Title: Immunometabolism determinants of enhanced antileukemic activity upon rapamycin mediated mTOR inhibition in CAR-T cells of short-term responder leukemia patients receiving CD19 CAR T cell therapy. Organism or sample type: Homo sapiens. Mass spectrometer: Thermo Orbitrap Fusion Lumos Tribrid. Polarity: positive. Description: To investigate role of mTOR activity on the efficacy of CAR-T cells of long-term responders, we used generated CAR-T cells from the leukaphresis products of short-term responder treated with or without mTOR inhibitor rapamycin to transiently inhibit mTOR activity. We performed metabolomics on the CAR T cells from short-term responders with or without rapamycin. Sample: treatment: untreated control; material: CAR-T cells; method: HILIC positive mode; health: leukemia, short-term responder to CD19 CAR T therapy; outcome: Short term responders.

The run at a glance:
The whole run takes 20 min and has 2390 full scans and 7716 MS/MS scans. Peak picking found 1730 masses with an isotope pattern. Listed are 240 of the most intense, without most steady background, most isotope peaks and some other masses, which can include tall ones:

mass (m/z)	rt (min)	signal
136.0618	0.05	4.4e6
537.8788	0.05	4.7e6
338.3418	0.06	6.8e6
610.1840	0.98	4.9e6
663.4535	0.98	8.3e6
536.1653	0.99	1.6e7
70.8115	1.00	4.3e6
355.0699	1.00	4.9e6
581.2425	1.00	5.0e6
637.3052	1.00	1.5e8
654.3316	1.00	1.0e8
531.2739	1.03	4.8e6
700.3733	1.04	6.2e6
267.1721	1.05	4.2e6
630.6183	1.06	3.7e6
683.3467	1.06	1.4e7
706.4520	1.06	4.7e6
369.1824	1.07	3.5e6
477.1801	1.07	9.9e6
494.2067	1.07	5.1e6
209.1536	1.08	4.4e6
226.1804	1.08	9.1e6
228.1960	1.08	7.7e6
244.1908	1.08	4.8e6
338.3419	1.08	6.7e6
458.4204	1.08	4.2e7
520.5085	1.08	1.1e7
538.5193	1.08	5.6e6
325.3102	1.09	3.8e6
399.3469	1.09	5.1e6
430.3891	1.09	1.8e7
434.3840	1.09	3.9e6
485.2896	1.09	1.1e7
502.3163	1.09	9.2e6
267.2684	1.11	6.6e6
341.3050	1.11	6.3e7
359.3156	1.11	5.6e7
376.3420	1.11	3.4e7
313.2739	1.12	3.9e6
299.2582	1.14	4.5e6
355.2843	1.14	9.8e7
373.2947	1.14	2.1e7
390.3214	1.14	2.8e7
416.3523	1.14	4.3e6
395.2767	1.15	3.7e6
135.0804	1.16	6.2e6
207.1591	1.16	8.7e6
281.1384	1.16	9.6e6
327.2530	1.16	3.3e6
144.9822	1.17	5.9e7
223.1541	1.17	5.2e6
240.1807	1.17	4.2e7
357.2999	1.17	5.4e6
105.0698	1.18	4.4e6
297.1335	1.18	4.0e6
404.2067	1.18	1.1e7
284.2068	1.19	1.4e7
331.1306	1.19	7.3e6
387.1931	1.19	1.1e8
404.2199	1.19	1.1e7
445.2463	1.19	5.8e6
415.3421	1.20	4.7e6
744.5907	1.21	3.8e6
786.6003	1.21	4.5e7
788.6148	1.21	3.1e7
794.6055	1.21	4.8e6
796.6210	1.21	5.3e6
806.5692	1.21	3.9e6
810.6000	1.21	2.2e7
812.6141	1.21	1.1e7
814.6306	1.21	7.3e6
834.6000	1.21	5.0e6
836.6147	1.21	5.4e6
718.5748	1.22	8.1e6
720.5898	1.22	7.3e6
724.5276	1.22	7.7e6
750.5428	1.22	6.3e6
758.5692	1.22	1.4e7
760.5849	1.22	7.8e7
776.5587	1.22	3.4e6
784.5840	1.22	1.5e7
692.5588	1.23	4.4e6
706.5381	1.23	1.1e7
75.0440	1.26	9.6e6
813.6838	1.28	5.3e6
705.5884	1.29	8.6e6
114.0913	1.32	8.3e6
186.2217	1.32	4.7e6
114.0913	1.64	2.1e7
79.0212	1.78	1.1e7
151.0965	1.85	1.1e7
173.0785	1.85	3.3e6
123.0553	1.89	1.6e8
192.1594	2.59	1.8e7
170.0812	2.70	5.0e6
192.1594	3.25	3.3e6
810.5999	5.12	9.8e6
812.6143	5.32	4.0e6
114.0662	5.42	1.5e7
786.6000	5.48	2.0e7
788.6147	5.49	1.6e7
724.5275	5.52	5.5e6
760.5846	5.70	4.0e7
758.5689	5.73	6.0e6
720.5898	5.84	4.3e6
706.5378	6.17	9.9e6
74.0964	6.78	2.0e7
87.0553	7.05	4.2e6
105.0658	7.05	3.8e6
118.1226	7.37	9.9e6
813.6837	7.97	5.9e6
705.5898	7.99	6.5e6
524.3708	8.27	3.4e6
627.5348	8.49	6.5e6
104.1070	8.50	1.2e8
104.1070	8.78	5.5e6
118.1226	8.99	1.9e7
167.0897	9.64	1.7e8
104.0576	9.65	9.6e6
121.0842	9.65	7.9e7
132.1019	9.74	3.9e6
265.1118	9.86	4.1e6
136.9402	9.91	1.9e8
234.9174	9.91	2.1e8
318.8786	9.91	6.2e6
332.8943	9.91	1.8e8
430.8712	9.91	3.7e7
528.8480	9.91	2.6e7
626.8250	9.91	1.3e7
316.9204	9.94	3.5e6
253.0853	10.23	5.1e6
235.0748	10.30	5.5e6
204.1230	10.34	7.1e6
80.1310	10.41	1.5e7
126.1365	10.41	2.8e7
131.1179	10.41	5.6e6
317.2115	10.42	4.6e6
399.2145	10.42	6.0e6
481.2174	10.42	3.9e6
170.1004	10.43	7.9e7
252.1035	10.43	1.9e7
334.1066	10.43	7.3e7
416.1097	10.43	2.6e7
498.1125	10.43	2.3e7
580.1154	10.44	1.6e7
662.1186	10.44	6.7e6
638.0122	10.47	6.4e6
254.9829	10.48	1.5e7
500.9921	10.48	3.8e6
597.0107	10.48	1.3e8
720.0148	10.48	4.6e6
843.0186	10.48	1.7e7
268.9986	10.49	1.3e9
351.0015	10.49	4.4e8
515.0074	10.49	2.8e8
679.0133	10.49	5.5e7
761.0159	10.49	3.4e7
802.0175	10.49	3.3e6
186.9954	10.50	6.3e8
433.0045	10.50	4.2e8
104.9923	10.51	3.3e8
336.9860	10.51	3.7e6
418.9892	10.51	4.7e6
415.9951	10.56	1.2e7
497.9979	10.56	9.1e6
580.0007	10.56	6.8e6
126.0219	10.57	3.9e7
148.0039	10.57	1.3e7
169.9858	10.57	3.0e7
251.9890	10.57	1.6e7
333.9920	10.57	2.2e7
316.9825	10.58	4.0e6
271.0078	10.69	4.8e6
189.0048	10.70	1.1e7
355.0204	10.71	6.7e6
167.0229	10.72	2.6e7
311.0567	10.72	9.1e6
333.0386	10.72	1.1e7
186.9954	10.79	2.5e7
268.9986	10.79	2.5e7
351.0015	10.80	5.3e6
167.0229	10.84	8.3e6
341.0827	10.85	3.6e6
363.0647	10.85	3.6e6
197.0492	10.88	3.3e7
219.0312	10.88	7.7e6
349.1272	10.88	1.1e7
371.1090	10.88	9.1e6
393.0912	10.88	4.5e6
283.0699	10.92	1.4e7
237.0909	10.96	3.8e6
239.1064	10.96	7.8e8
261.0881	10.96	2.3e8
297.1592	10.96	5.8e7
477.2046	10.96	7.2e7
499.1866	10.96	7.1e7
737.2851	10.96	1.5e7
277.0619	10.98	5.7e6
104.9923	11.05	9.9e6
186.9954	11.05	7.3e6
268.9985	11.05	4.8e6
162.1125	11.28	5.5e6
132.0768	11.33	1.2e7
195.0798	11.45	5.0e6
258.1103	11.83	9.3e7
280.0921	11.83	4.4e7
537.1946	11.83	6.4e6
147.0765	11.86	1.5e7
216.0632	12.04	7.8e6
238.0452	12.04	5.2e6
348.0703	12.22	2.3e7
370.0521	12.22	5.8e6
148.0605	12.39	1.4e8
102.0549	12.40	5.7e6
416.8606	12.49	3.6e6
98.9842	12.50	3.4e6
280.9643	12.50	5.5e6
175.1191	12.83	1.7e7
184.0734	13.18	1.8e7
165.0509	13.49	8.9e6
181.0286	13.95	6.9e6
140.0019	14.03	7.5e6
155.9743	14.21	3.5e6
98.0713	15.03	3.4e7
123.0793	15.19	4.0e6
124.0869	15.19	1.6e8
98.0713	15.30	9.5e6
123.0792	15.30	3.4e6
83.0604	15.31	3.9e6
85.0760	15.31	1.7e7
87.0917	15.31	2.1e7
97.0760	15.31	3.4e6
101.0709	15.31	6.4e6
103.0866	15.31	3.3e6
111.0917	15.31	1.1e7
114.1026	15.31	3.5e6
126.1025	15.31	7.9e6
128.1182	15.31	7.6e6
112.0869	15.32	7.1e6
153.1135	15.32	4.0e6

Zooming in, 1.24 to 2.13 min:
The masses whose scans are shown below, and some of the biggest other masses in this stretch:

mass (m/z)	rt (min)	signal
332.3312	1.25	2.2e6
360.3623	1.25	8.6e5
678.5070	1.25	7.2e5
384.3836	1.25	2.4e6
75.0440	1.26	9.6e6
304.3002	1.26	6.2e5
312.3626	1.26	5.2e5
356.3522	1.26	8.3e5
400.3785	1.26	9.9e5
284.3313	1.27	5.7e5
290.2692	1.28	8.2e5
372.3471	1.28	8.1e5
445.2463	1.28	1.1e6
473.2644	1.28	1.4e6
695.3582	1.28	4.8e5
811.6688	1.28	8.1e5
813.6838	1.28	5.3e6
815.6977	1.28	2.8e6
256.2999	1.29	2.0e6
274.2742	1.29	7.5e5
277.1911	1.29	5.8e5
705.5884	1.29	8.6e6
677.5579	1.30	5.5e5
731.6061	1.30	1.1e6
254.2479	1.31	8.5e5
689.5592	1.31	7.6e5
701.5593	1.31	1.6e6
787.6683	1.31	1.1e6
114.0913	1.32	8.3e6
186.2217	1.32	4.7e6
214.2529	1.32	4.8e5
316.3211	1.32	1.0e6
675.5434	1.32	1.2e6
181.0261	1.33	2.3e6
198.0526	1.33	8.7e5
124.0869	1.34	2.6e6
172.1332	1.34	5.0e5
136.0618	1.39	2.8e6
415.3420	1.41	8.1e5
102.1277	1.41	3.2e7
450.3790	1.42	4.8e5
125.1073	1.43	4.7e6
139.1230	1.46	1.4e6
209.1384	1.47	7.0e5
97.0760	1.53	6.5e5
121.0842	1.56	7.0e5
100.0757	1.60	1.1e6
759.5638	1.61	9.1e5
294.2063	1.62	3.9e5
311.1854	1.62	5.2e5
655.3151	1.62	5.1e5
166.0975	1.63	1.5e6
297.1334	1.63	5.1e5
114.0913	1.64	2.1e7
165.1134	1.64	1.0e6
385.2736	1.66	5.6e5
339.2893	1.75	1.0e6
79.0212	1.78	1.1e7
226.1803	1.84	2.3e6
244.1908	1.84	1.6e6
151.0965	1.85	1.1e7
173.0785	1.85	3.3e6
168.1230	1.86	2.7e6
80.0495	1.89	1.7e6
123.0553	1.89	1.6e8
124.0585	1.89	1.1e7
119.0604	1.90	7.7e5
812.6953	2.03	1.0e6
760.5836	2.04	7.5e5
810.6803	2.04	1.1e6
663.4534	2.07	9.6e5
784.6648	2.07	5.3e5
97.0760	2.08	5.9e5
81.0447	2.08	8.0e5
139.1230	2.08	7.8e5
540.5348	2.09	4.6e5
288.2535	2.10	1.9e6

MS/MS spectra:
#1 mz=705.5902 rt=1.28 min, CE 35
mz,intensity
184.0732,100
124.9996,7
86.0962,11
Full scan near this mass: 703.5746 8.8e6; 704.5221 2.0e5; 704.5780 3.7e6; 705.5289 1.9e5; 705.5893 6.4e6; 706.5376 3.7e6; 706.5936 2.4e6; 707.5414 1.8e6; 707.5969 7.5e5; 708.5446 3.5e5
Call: Lipid: SM 34:0;O2 (C39H81N2O6P, [M+H]+).
Peaks:
86.0962 C5H12N+
124.9996 C2H6O4P+
184.0732 C5H15NO4P+

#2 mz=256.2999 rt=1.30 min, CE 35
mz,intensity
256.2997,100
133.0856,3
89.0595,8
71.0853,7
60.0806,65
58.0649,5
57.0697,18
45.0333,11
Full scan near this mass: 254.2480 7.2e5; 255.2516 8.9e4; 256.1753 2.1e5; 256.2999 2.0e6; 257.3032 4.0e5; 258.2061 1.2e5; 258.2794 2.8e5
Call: [M]+ of C17H38N: Trimethyltetradecylammonium, CCCCCCCCCCCCCC[N+](C)(C)C, or an isomer much like it. Estimated probability 0.92.
Peaks:
57.0697 C4H9+ (C13H29N lost)
58.0649 C3H8N+ (C14H30 lost)
60.0806 C3H10N+ (C14H28 lost)
71.0853 C5H11+ (C12H27N lost)
256.2997 C17H38N+ precursor

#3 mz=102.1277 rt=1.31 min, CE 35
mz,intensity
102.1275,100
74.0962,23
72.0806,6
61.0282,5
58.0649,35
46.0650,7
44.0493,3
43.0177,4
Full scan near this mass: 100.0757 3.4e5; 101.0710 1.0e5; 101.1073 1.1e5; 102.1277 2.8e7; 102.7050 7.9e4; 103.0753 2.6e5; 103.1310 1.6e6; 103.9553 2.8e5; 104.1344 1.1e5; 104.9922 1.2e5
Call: Composition C6H16N+; not identified further. Estimated probability 1.00.
Peaks:
44.0493 C2H6N+ (C4H10 lost)
46.0650 C2H8N+ (C4H8 lost)
58.0649 C3H8N+ (C3H8 lost)
72.0806 C4H10N+ (C2H6 lost)
74.0962 C4H12N+ (C2H4 lost)
102.1275 C6H16N+ precursor

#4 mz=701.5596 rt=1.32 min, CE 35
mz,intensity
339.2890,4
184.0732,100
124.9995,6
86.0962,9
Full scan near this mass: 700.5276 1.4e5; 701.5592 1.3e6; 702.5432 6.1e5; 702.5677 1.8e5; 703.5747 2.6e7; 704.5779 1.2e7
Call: SM 34:2;O2, C39H77N2O6P, [M+H]+; sphingomyelin by its class-specific fragments.
Peaks:
86.0962 C5H12N+
124.9995 C2H6O4P+
184.0732 C5H15NO4P+
339.2890 C21H39O3+

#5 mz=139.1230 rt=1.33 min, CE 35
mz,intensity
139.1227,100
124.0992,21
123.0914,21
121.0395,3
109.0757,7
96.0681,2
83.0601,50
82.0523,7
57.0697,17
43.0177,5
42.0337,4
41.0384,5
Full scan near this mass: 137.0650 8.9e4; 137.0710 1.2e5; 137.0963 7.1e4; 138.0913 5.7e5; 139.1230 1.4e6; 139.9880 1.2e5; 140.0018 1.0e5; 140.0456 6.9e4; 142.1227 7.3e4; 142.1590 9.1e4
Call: Composition C8H15N2+; not identified further. Estimated probability 0.99.
Peaks:
41.0384 C3H5+ (C5H10N2 lost)
42.0337 C2H4N+ (C6H11N lost)
57.0697 C4H9+ (C4H6N2 lost)
83.0601 C4H7N2+ (C4H8 lost)
109.0757 C6H9N2+ (C2H6 lost)
123.0914 C7H11N2+ (CH4 lost)
139.1227 C8H15N2+ precursor
Possible structures (probability):
0.05 5-tert-butyl-2-methyl-1H-imidazole, Cc1ncc(C(C)(C)C)[nH]1 as [M+H]+
0.04 C4mim, CCCCn1cc[n+](C)c1 as [M]+
0.03 2-tert-butyl-1,4-dihydropyrazine, CC(C)(C)C1=CNC=CN1 as [M+H]+
0.88 other

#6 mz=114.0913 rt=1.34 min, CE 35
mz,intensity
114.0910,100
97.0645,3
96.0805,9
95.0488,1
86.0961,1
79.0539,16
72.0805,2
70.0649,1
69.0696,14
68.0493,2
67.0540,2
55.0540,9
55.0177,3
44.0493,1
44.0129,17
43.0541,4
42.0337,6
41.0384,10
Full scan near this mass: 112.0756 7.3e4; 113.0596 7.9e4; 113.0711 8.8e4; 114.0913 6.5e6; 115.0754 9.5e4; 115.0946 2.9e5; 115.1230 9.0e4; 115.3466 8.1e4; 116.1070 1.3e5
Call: Composition C6H12NO+; not identified further. Estimated probability 1.00.
Peaks:
41.0384 C3H5+ (C3H7NO lost)
42.0337 C2H4N+ (C4H8O lost)
43.0541 C3H7+ (C3H5NO lost)
44.0129 CH2NO+ (C5H10 lost)
44.0493 C2H6N+ (C4H6O lost)
55.0177 C3H3O+ (C3H9N lost)
55.0540 C4H7+ (C2H5NO lost)
67.0540 C5H7+ (CH5NO lost)
68.0493 C4H6N+ (C2H6O lost)
69.0696 C5H9+ (CH3NO lost)
70.0649 C4H8N+ (C2H4O lost)
72.0805 C4H10N+ (C2H2O lost)
79.0539 C6H7+ (H2O + NH3 lost)
86.0961 C5H12N+ (CO lost)
96.0805 C6H10N+ (H2O lost)
97.0645 C6H9O+ (NH3 lost)
114.0910 C6H12NO+ precursor

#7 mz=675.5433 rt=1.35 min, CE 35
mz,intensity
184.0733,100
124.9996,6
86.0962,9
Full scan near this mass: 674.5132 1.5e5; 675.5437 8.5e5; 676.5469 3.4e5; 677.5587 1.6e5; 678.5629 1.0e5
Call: Lipid: SM 32:1;O2 (C37H75N2O6P, [M+H]+).
Peaks:
86.0962 C5H12N+
124.9996 C2H6O4P+
184.0733 C5H15NO4P+

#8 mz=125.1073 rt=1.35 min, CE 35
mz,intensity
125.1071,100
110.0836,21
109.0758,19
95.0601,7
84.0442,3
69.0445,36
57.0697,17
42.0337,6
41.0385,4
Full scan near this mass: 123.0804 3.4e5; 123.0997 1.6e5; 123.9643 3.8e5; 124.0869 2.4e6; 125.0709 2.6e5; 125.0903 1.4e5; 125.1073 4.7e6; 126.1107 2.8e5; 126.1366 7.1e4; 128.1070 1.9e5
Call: Composition C7H13N2+; not identified further. Estimated probability 1.00. Likely class: Azoles.
Peaks:
41.0385 C3H5+ (C4H8N2 lost)
42.0337 C2H4N+ (C5H9N lost)
57.0697 C4H9+ (C3H4N2 lost)
69.0445 C3H5N2+ (C4H8 lost)
95.0601 C5H7N2+ (C2H6 lost)
109.0758 C6H9N2+ (CH4 lost)
125.1071 C7H13N2+ precursor

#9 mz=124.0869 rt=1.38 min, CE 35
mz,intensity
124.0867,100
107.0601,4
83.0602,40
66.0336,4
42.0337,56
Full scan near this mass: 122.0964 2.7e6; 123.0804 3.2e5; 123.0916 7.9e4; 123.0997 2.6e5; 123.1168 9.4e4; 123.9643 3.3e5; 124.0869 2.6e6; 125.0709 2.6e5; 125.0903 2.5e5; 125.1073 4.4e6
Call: Composition C6H10N3+; not identified further. Estimated probability 0.98.
Peaks:
42.0337 C2H4N+ (C4H6N2 lost)
66.0336 C4H4N+ (C2H6N2 lost)
83.0602 C4H7N2+ (C2H3N lost)
107.0601 C6H7N2+ (NH3 lost)
124.0867 C6H10N3+ precursor

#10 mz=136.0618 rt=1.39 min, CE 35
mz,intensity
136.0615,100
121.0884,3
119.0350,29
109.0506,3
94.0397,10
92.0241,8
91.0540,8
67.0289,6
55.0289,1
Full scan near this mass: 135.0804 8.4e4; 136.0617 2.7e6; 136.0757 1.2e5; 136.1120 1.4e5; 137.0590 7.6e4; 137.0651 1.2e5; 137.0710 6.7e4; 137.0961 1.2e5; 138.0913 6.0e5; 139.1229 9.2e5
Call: Composition C5H6N5+; not identified further. Estimated probability 1.00. Likely class: Imidazopyrimidines.
Peaks:
55.0289 C2H3N2+ (C3H3N3 lost)
67.0289 C3H3N2+ (C2H3N3 lost)
92.0241 C4H2N3+ (CH4N2 lost)
94.0397 C4H4N3+ (CH2N2 lost)
109.0506 C4H5N4+ (HCN lost)
119.0350 C5H3N4+ (NH3 lost)
136.0615 C5H6N5+ precursor

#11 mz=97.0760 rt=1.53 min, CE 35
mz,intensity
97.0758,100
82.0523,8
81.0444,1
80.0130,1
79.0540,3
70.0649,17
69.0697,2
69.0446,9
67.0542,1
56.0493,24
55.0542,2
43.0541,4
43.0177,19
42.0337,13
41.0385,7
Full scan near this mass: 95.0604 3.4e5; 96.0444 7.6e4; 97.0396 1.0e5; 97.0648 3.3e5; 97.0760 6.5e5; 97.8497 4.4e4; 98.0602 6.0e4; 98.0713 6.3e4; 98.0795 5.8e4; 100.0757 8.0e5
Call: Composition C5H9N2+; not identified further. Estimated probability 1.00.
Peaks:
41.0385 C3H5+ (C2H4N2 lost)
42.0337 C2H4N+ (C3H5N lost)
43.0541 C3H7+ (C2H2N2 lost)
55.0542 C4H7+ (CH2N2 lost)
56.0493 C3H6N+ (C2H3N lost)
69.0446 C3H5N2+ (C2H4 lost)
70.0649 C4H8N+ (HCN lost)
81.0444 C4H5N2+ (CH4 lost)
97.0758 C5H9N2+ precursor

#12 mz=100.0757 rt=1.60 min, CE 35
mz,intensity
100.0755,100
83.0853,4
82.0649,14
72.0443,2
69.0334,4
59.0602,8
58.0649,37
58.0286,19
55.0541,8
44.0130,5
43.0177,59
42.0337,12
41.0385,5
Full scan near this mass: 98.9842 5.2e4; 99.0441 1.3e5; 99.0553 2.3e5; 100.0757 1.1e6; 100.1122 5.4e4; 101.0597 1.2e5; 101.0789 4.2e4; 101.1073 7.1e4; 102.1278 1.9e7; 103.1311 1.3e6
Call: Composition C5H10NO+; not identified further. Estimated probability 1.00.
Peaks:
41.0385 C3H5+ (C2H5NO lost)
42.0337 C2H4N+ (C3H6O lost)
43.0177 C2H3O+ (C3H7N lost)
44.0130 CH2NO+ (C4H8 lost)
55.0541 C4H7+ (CH3NO lost)
58.0286 C2H4NO+ (C3H6 lost)
58.0649 C3H8N+ (C2H2O lost)
69.0334 C4H5O+ (CH5N lost)
72.0443 C3H6NO+ (C2H4 lost)
82.0649 C5H8N+ (H2O lost)
100.0755 C5H10NO+ precursor

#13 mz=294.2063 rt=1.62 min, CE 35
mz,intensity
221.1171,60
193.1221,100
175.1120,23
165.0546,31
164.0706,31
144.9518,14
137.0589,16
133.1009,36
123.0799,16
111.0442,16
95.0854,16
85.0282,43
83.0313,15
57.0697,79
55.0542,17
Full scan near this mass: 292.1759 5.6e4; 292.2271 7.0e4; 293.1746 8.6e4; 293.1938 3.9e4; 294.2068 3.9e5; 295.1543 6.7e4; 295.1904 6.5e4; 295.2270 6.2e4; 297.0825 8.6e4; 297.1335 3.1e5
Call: C17H28NO3+; most likely C17H27NO3 as [M+H]+. No structure assigned. Estimated probability 0.75.
Peaks:
55.0542 C4H7+
57.0697 C4H9+
85.0282 C4H5O2+
95.0854 C7H11+ (C10H17NO3 lost)
111.0442 C6H7O2+ (C11H21NO lost)
123.0799 C8H11O+ (C9H17NO2 lost)
133.1009 C10H13+ (C7H15NO3 lost)
137.0589 C8H9O2+ (C9H19NO lost)
164.0706 C9H10NO2+ (C8H18O lost)
165.0546 C9H9O3+ (C8H19N lost)
175.1120 C12H15O+ (C5H13NO2 lost)
193.1221 C12H17O2+ (C5H11NO lost)
221.1171 C13H17O3+ (C4H11N lost)

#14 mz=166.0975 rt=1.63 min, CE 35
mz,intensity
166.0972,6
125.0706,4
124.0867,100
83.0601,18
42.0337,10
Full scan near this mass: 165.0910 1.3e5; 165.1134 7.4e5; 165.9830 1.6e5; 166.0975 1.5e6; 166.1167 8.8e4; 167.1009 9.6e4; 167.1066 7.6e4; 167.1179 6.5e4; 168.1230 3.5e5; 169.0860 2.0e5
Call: C8H12N3O+; most likely C8H11N3O as [M+H]+. No structure assigned. Estimated probability 0.99.
Peaks:
42.0337 C2H4N+ (C6H8N2O lost)
83.0601 C4H7N2+ (C4H5NO lost)
124.0867 C6H10N3+ (C2H2O lost)
125.0706 C6H9N2O+ (C2H3N lost)
166.0972 C8H12N3O+ precursor

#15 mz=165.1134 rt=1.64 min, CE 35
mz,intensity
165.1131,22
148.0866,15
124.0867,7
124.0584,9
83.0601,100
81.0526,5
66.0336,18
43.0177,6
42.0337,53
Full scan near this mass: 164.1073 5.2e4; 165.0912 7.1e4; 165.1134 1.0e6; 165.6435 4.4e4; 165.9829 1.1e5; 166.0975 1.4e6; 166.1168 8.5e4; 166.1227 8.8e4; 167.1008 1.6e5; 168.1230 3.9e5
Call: Composition C8H13N4+; not identified further. Estimated probability 0.94.
Peaks:
42.0337 C2H4N+ (C6H9N3 lost)
66.0336 C4H4N+ (C4H9N3 lost)
83.0601 C4H7N2+ (C4H6N2 lost)
124.0867 C6H10N3+ (C2H3N lost)
148.0866 C8H10N3+ (NH3 lost)
165.1131 C8H13N4+ precursor

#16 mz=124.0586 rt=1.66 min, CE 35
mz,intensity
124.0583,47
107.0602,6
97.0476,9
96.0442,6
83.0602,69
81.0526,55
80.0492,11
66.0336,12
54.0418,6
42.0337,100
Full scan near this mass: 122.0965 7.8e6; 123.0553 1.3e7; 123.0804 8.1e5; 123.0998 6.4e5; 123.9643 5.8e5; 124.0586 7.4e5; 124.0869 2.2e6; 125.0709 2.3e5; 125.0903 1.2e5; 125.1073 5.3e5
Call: Composition C6H7N2O+; not identified further. The selected precursor is its M+1 isotope peak. Estimated probability 0.94. The spectrum may be mixed.

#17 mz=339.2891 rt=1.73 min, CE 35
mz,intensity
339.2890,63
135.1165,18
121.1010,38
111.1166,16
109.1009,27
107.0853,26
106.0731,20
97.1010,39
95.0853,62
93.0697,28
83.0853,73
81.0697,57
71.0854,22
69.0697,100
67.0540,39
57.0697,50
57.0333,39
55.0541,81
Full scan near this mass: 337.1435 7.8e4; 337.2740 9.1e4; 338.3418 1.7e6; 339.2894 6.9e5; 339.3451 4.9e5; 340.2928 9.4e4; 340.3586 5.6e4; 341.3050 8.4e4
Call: C21H39O3+; most likely C21H40O4 as [M+H-H2O]+. No structure assigned. Estimated probability 0.94. Likely class: Glycerolipids.
Peaks:
55.0541 C4H7+
57.0333 C3H5O+
57.0697 C4H9+
67.0540 C5H7+
69.0697 C5H9+
71.0854 C5H11+
81.0697 C6H9+
83.0853 C6H11+
93.0697 C7H9+
95.0853 C7H11+
97.1010 C7H13+
107.0853 C8H11+
109.1009 C8H13+
111.1166 C8H15+
121.1010 C9H13+
135.1165 C10H15+
339.2890 C21H39O3+ precursor

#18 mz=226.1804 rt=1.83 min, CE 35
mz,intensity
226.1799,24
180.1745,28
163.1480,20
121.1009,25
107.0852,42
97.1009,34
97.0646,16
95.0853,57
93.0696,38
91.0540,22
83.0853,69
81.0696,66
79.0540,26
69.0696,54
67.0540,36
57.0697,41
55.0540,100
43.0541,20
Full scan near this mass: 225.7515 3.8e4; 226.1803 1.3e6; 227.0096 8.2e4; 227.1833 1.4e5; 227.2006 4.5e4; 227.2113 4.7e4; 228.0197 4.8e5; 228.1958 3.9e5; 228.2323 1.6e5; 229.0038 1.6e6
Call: Composition C13H24NO2+; not identified further. Estimated probability 1.00.
Peaks:
43.0541 C3H7+ (C10H17NO2 lost)
55.0540 C4H7+ (C9H17NO2 lost)
57.0697 C4H9+ (C9H15NO2 lost)
67.0540 C5H7+ (C8H17NO2 lost)
69.0696 C5H9+ (C8H15NO2 lost)
79.0540 C6H7+ (C7H17NO2 lost)
81.0696 C6H9+ (C7H15NO2 lost)
83.0853 C6H11+ (C7H13NO2 lost)
91.0540 C7H7+
93.0696 C7H9+ (C6H15NO2 lost)
95.0853 C7H11+ (C6H13NO2 lost)
97.0646 C6H9O+ (C7H15NO lost)
97.1009 C7H13+ (C6H11NO2 lost)
107.0852 C8H11+ (C5H13NO2 lost)
121.1009 C9H13+ (C4H11NO2 lost)
163.1480 C12H19+ (CH5NO2 lost)
180.1745 C12H22N+ (CH2O2 lost)
226.1799 C13H24NO2+ precursor

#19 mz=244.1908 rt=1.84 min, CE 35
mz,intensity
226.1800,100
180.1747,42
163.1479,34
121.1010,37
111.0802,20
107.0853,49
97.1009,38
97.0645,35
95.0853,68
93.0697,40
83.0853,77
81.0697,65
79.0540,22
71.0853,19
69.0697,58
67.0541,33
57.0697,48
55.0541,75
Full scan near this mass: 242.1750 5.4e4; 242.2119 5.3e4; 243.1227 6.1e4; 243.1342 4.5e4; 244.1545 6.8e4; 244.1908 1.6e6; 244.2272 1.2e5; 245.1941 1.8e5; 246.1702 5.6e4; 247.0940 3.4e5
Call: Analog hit: Brassylic acid | O=C(O)CCCCCCCCCCCC(=O)O | [M+H]+ | delta -0.9840 | +HN -O. Likely C13H25NO3, observed as [M+H]+. Suggests O replaced by NH (such as acid to amide). The scaffold is a hypothesis.
Peaks:
55.0541 C4H7+ (C9H19NO3 lost)
57.0697 C4H9+ (C9H17NO3 lost)
67.0541 C5H7+ (C8H19NO3 lost)
69.0697 C5H9+ (C8H17NO3 lost)
71.0853 C5H11+ (C8H15NO3 lost)
79.0540 C6H7+
81.0697 C6H9+ (C7H17NO3 lost)
83.0853 C6H11+ (C7H15NO3 lost)
93.0697 C7H9+
95.0853 C7H11+ (C6H15NO3 lost)
97.0645 C6H9O+ (C7H17NO2 lost)
97.1009 C7H13+ (C6H13NO3 lost)
107.0853 C8H11+
111.0802 C7H11O+ (C6H15NO2 lost)
121.1010 C9H13+
163.1479 C12H19+
180.1747 C12H22N+ (CH2O2 + H2O lost)
226.1800 C13H24NO2+ (H2O lost)

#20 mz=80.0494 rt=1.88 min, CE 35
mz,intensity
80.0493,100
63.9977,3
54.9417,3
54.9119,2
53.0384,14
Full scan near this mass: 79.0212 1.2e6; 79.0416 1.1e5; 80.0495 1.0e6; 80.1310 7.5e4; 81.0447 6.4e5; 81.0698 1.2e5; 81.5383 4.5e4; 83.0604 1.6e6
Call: Composition C5H6N+; not identified further. Estimated probability 1.00.
Peaks:
53.0384 C4H5+ (HCN lost)
80.0493 C5H6N+ precursor

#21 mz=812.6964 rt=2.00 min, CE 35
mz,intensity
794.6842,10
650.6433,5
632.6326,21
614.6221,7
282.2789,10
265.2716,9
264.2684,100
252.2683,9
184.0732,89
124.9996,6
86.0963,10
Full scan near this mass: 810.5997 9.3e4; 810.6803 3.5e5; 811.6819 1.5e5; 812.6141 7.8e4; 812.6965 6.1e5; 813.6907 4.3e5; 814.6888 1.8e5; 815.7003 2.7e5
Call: [M+H]+ of HexCer 18:1;O2/24:0, C48H93NO8 (rule-based lipid annotation).
Peaks:
252.2683 C17H34N+
264.2684 C18H34N+
282.2789 C18H36NO+
614.6221 C42H80NO+ (C6H14O7 lost)
632.6326 C42H82NO2+ (C6H12O6 lost)
650.6433 C42H84NO3+ (C6H10O5 lost)
794.6842 C48H92NO7+ (H2O lost)

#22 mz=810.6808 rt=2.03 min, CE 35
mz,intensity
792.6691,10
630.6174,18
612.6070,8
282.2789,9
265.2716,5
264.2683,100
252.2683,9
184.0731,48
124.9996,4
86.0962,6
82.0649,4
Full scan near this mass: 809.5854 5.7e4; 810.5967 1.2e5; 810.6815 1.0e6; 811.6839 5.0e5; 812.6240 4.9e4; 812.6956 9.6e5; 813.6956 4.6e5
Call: Fragments are those of a hexosylceramide. Mass fits HexCer 18:1;O2/24:1, C48H91NO8, as [M+H]+. Double-bond positions are not determined.
Peaks:
82.0649 C5H8N+
252.2683 C17H34N+
264.2683 C18H34N+
282.2789 C18H36NO+
612.6070 C42H78NO+ (C6H14O7 lost)
630.6174 C42H80NO2+ (C6H12O6 lost)
792.6691 C48H90NO7+ (H2O lost)

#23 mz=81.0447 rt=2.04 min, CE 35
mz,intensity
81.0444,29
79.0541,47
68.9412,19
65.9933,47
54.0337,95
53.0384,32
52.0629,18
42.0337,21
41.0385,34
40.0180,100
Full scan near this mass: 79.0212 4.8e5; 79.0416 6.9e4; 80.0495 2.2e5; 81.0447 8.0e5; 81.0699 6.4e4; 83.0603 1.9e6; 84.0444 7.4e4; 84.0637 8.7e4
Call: Composition C4H5N2+; not identified further. Estimated probability 0.96.
Peaks:
40.0180 C2H2N+ (C2H3N lost)
41.0385 C3H5+ (CN2 lost)
42.0337 C2H4N+ (C2HN lost)
54.0337 C3H4N+ (HCN lost)
81.0444 C4H5N2+ precursor

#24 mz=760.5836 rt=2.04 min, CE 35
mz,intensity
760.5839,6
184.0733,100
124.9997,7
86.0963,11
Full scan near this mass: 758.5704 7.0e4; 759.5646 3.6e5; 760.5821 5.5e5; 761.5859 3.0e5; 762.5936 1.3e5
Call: Level 3: PC 34:1 | C42H82NO8P | [M+H]+.
Peaks:
86.0963 C5H12N+
124.9997 C2H6O4P+
184.0733 C5H15NO4P+
760.5839 C42H83NO8P+ precursor

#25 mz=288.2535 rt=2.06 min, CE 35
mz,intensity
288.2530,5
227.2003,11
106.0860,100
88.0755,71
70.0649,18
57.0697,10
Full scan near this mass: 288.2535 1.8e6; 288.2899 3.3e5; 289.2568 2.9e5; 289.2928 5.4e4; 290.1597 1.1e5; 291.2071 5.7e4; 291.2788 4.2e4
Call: Level 2: Lauryl diethanolamide | C16H33NO3 | [M+H]+ | CCCCCCCCCCCC(=O)N(CCO)CCO Chain, branch and double-bond positions are not determined.
Peaks:
57.0697 C4H9+
70.0649 C4H8N+
88.0755 C4H10NO+
106.0860 C4H12NO2+ (C12H22O lost)
227.2003 C14H27O2+ (C2H7NO lost)
288.2530 C16H34NO3+ precursor

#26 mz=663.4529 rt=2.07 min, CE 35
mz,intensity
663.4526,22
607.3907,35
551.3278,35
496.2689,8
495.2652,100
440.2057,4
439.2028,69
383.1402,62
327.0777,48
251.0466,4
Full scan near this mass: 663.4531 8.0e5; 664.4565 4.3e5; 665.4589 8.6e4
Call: Level 2: Tris(2,4-di-tert-butylphenyl)phosphate | C42H63O4P | [M+H]+ | CC(C)(C)c1ccc(OP(=O)(Oc2ccc(C(C)(C)C)cc2C(C)(C)C)Oc2ccc(C(C)(C)C)cc2C(C)(C)C)c(C(C)(C)C)c1.
Peaks:
327.0777 C18H16O4P+
383.1402 C22H24O4P+
439.2028 C26H32O4P+
495.2652 C30H40O4P+ (C12H24 lost)
551.3278 C34H48O4P+ (C8H16 lost)
607.3907 C38H56O4P+ (C4H8 lost)
663.4526 C42H64O4P+ precursor

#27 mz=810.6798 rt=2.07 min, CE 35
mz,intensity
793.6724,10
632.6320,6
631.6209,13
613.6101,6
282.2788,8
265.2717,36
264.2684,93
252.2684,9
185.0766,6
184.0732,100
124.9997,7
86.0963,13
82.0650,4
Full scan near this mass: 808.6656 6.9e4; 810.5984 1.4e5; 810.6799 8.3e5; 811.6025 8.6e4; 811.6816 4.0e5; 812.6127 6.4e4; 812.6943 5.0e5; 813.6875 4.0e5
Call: The fragments point to hexosylceramide: HexCer 18:1;O2/24:1, C48H91NO8, [M+H]+.
Peaks:
82.0650 C5H8N+
252.2684 C17H34N+
264.2684 C18H34N+
282.2788 C18H36NO+
613.6101 C39H81O4+ (C9H11NO4 lost)
632.6320 C42H82NO2+ (C6H10O6 lost)

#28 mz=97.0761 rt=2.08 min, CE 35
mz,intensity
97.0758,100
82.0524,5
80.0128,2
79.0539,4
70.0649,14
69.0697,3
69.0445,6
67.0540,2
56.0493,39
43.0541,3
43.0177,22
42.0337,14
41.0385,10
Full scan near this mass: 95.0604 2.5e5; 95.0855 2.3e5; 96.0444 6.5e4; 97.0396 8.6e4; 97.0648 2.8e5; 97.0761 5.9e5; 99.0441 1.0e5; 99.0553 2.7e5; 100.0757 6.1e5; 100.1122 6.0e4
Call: Composition C5H9N2+; not identified further. Estimated probability 1.00.
Peaks:
41.0385 C3H5+ (C2H4N2 lost)
42.0337 C2H4N+ (C3H5N lost)
43.0541 C3H7+ (C2H2N2 lost)
56.0493 C3H6N+ (C2H3N lost)
69.0445 C3H5N2+ (C2H4 lost)
70.0649 C4H8N+ (HCN lost)
97.0758 C5H9N2+ precursor

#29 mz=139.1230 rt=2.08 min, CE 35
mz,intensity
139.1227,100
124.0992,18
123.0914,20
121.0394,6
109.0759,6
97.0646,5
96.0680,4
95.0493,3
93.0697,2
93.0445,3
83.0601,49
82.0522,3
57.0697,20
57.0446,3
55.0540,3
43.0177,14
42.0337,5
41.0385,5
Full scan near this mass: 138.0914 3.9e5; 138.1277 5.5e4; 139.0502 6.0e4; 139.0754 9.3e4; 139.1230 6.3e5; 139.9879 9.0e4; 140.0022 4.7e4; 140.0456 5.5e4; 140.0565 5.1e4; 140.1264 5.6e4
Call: Composition C8H15N2+; not identified further. Estimated probability 0.99.
Peaks:
41.0385 C3H5+ (C5H10N2 lost)
42.0337 C2H4N+ (C6H11N lost)
55.0540 C4H7+ (C4H8N2 lost)
57.0446 C2H5N2+ (C6H10 lost)
57.0697 C4H9+ (C4H6N2 lost)
83.0601 C4H7N2+ (C4H8 lost)
93.0697 C7H9+ (CH6N2 lost)
109.0759 C6H9N2+ (C2H6 lost)
123.0914 C7H11N2+ (CH4 lost)
139.1227 C8H15N2+ precursor
Possible structures (probability):
0.05 5-tert-butyl-2-methyl-1H-imidazole, Cc1ncc(C(C)(C)C)[nH]1 as [M+H]+
0.04 C4mim, CCCCn1cc[n+](C)c1 as [M]+
0.03 2-tert-butyl-1,4-dihydropyrazine, CC(C)(C)C1=CNC=CN1 as [M+H]+
0.88 other

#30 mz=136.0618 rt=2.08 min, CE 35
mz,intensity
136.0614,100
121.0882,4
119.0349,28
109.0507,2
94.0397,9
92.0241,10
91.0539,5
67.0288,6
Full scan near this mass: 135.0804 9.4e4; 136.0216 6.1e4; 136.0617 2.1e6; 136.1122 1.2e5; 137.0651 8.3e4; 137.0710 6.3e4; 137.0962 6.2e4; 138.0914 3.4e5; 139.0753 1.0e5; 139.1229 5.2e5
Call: Composition C5H6N5+; not identified further. Estimated probability 1.00. Likely class: Imidazopyrimidines.
Peaks:
67.0288 C3H3N2+ (C2H3N3 lost)
92.0241 C4H2N3+ (CH4N2 lost)
94.0397 C4H4N3+ (CH2N2 lost)
109.0507 C4H5N4+ (HCN lost)
119.0349 C5H3N4+ (NH3 lost)
136.0614 C5H6N5+ precursor

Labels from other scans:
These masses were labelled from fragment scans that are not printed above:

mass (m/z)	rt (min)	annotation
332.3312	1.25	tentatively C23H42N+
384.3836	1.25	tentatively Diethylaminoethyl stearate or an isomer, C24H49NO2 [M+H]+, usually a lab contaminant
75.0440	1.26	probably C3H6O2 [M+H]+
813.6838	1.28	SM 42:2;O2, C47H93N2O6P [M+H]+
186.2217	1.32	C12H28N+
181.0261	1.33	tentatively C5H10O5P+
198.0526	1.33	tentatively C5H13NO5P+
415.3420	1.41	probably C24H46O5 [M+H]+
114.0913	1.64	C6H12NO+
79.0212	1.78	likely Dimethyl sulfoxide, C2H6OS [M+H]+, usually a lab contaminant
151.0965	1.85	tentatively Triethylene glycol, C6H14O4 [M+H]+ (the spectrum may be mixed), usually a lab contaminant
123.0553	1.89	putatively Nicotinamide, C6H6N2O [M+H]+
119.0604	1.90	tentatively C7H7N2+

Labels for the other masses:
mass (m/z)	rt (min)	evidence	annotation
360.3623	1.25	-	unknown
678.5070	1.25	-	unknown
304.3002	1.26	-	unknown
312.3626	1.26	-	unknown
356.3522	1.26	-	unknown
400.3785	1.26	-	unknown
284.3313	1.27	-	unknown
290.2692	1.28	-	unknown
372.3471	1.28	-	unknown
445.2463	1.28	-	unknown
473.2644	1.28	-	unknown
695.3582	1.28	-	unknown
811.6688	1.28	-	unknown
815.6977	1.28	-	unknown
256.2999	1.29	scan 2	Trimethyltetradecylammonium or an isomer, C17H38N [M]+, usually a lab contaminant
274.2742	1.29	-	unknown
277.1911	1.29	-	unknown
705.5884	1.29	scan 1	SM 34:0;O2, C39H81N2O6P [M+H]+
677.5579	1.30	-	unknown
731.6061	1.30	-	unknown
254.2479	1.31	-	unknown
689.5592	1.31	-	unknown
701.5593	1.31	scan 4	SM 34:2;O2, C39H77N2O6P [M+H]+
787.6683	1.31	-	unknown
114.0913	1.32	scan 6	C6H12NO+
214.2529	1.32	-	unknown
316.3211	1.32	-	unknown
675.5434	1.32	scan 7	SM 32:1;O2, C37H75N2O6P [M+H]+
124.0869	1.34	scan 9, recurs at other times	C6H10N3+ (perhaps background, or a peak's tail)
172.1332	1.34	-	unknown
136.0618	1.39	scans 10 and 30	C5H6N5+
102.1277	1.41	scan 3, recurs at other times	C6H16N+ (perhaps background, or a peak's tail)
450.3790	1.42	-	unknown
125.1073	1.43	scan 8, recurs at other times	C7H13N2+ (perhaps background, or a peak's tail)
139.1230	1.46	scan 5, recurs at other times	C8H15N2+ (perhaps background, or a peak's tail)
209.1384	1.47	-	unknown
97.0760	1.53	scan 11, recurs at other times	C5H9N2+ (perhaps background, or a peak's tail)
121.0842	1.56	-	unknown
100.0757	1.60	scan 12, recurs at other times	C5H10NO+ (perhaps background, or a peak's tail)
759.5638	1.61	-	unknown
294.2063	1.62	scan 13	probably C17H27NO3 [M+H]+
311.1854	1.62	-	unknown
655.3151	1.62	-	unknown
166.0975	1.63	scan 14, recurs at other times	probably C8H11N3O [M+H]+ (perhaps background, or a peak's tail)
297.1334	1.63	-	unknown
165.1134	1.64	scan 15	C8H13N4+
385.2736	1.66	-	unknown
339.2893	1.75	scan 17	probably C21H40O4 [M+H-H2O]+
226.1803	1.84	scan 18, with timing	probably [M+H-H2O]+ of the molecule that gives 244.1908 (C13H25NO3)
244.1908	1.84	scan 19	probably C13H25NO3 [M+H]+
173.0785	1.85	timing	probably [M+Na]+ of the molecule that gives 151.0965 (tentatively Triethylene glycol), usually a lab contaminant
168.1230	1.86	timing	probably [M+NH4]+ of the molecule that gives 151.0965 (tentatively Triethylene glycol), usually a lab contaminant
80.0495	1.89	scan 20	C5H6N+
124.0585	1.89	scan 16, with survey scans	probably an isotope peak of 123.0553
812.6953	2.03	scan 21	HexCer 18:1;O2/24:0, C48H93NO8 [M+H]+
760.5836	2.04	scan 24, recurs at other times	PC 34:1, C42H82NO8P [M+H]+ (perhaps background, or a peak's tail)
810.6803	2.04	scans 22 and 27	HexCer 18:1;O2/24:1, C48H91NO8 [M+H]+
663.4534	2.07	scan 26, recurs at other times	putatively Tris(2,4-di-tert-butylphenyl)phosphate, C42H63O4P [M+H]+, usually a lab contaminant (perhaps background, or a peak's tail)
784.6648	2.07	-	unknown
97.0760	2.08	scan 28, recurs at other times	C5H9N2+ (perhaps background, or a peak's tail)
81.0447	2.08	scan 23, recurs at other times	C4H5N2+ (perhaps background, or a peak's tail)
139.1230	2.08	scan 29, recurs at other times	C8H15N2+ (perhaps background, or a peak's tail)
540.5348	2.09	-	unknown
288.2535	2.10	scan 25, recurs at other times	putatively Lauryl diethanolamide or an isomer, C16H33NO3 [M+H]+, usually a lab contaminant (perhaps background, or a peak's tail)

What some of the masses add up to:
- At 1.84 min, 2 masses probably come from one molecule, C13H25NO3: 244.1908 [M+H]+ and 226.1803 [M+H-H2O]+.
- At 1.85 min, 3 masses probably come from one molecule, tentatively Triethylene glycol (C6H14O4), usually a lab contaminant: 151.0965 [M+H]+, 173.0785 [M+Na]+ and 168.1230 [M+NH4]+.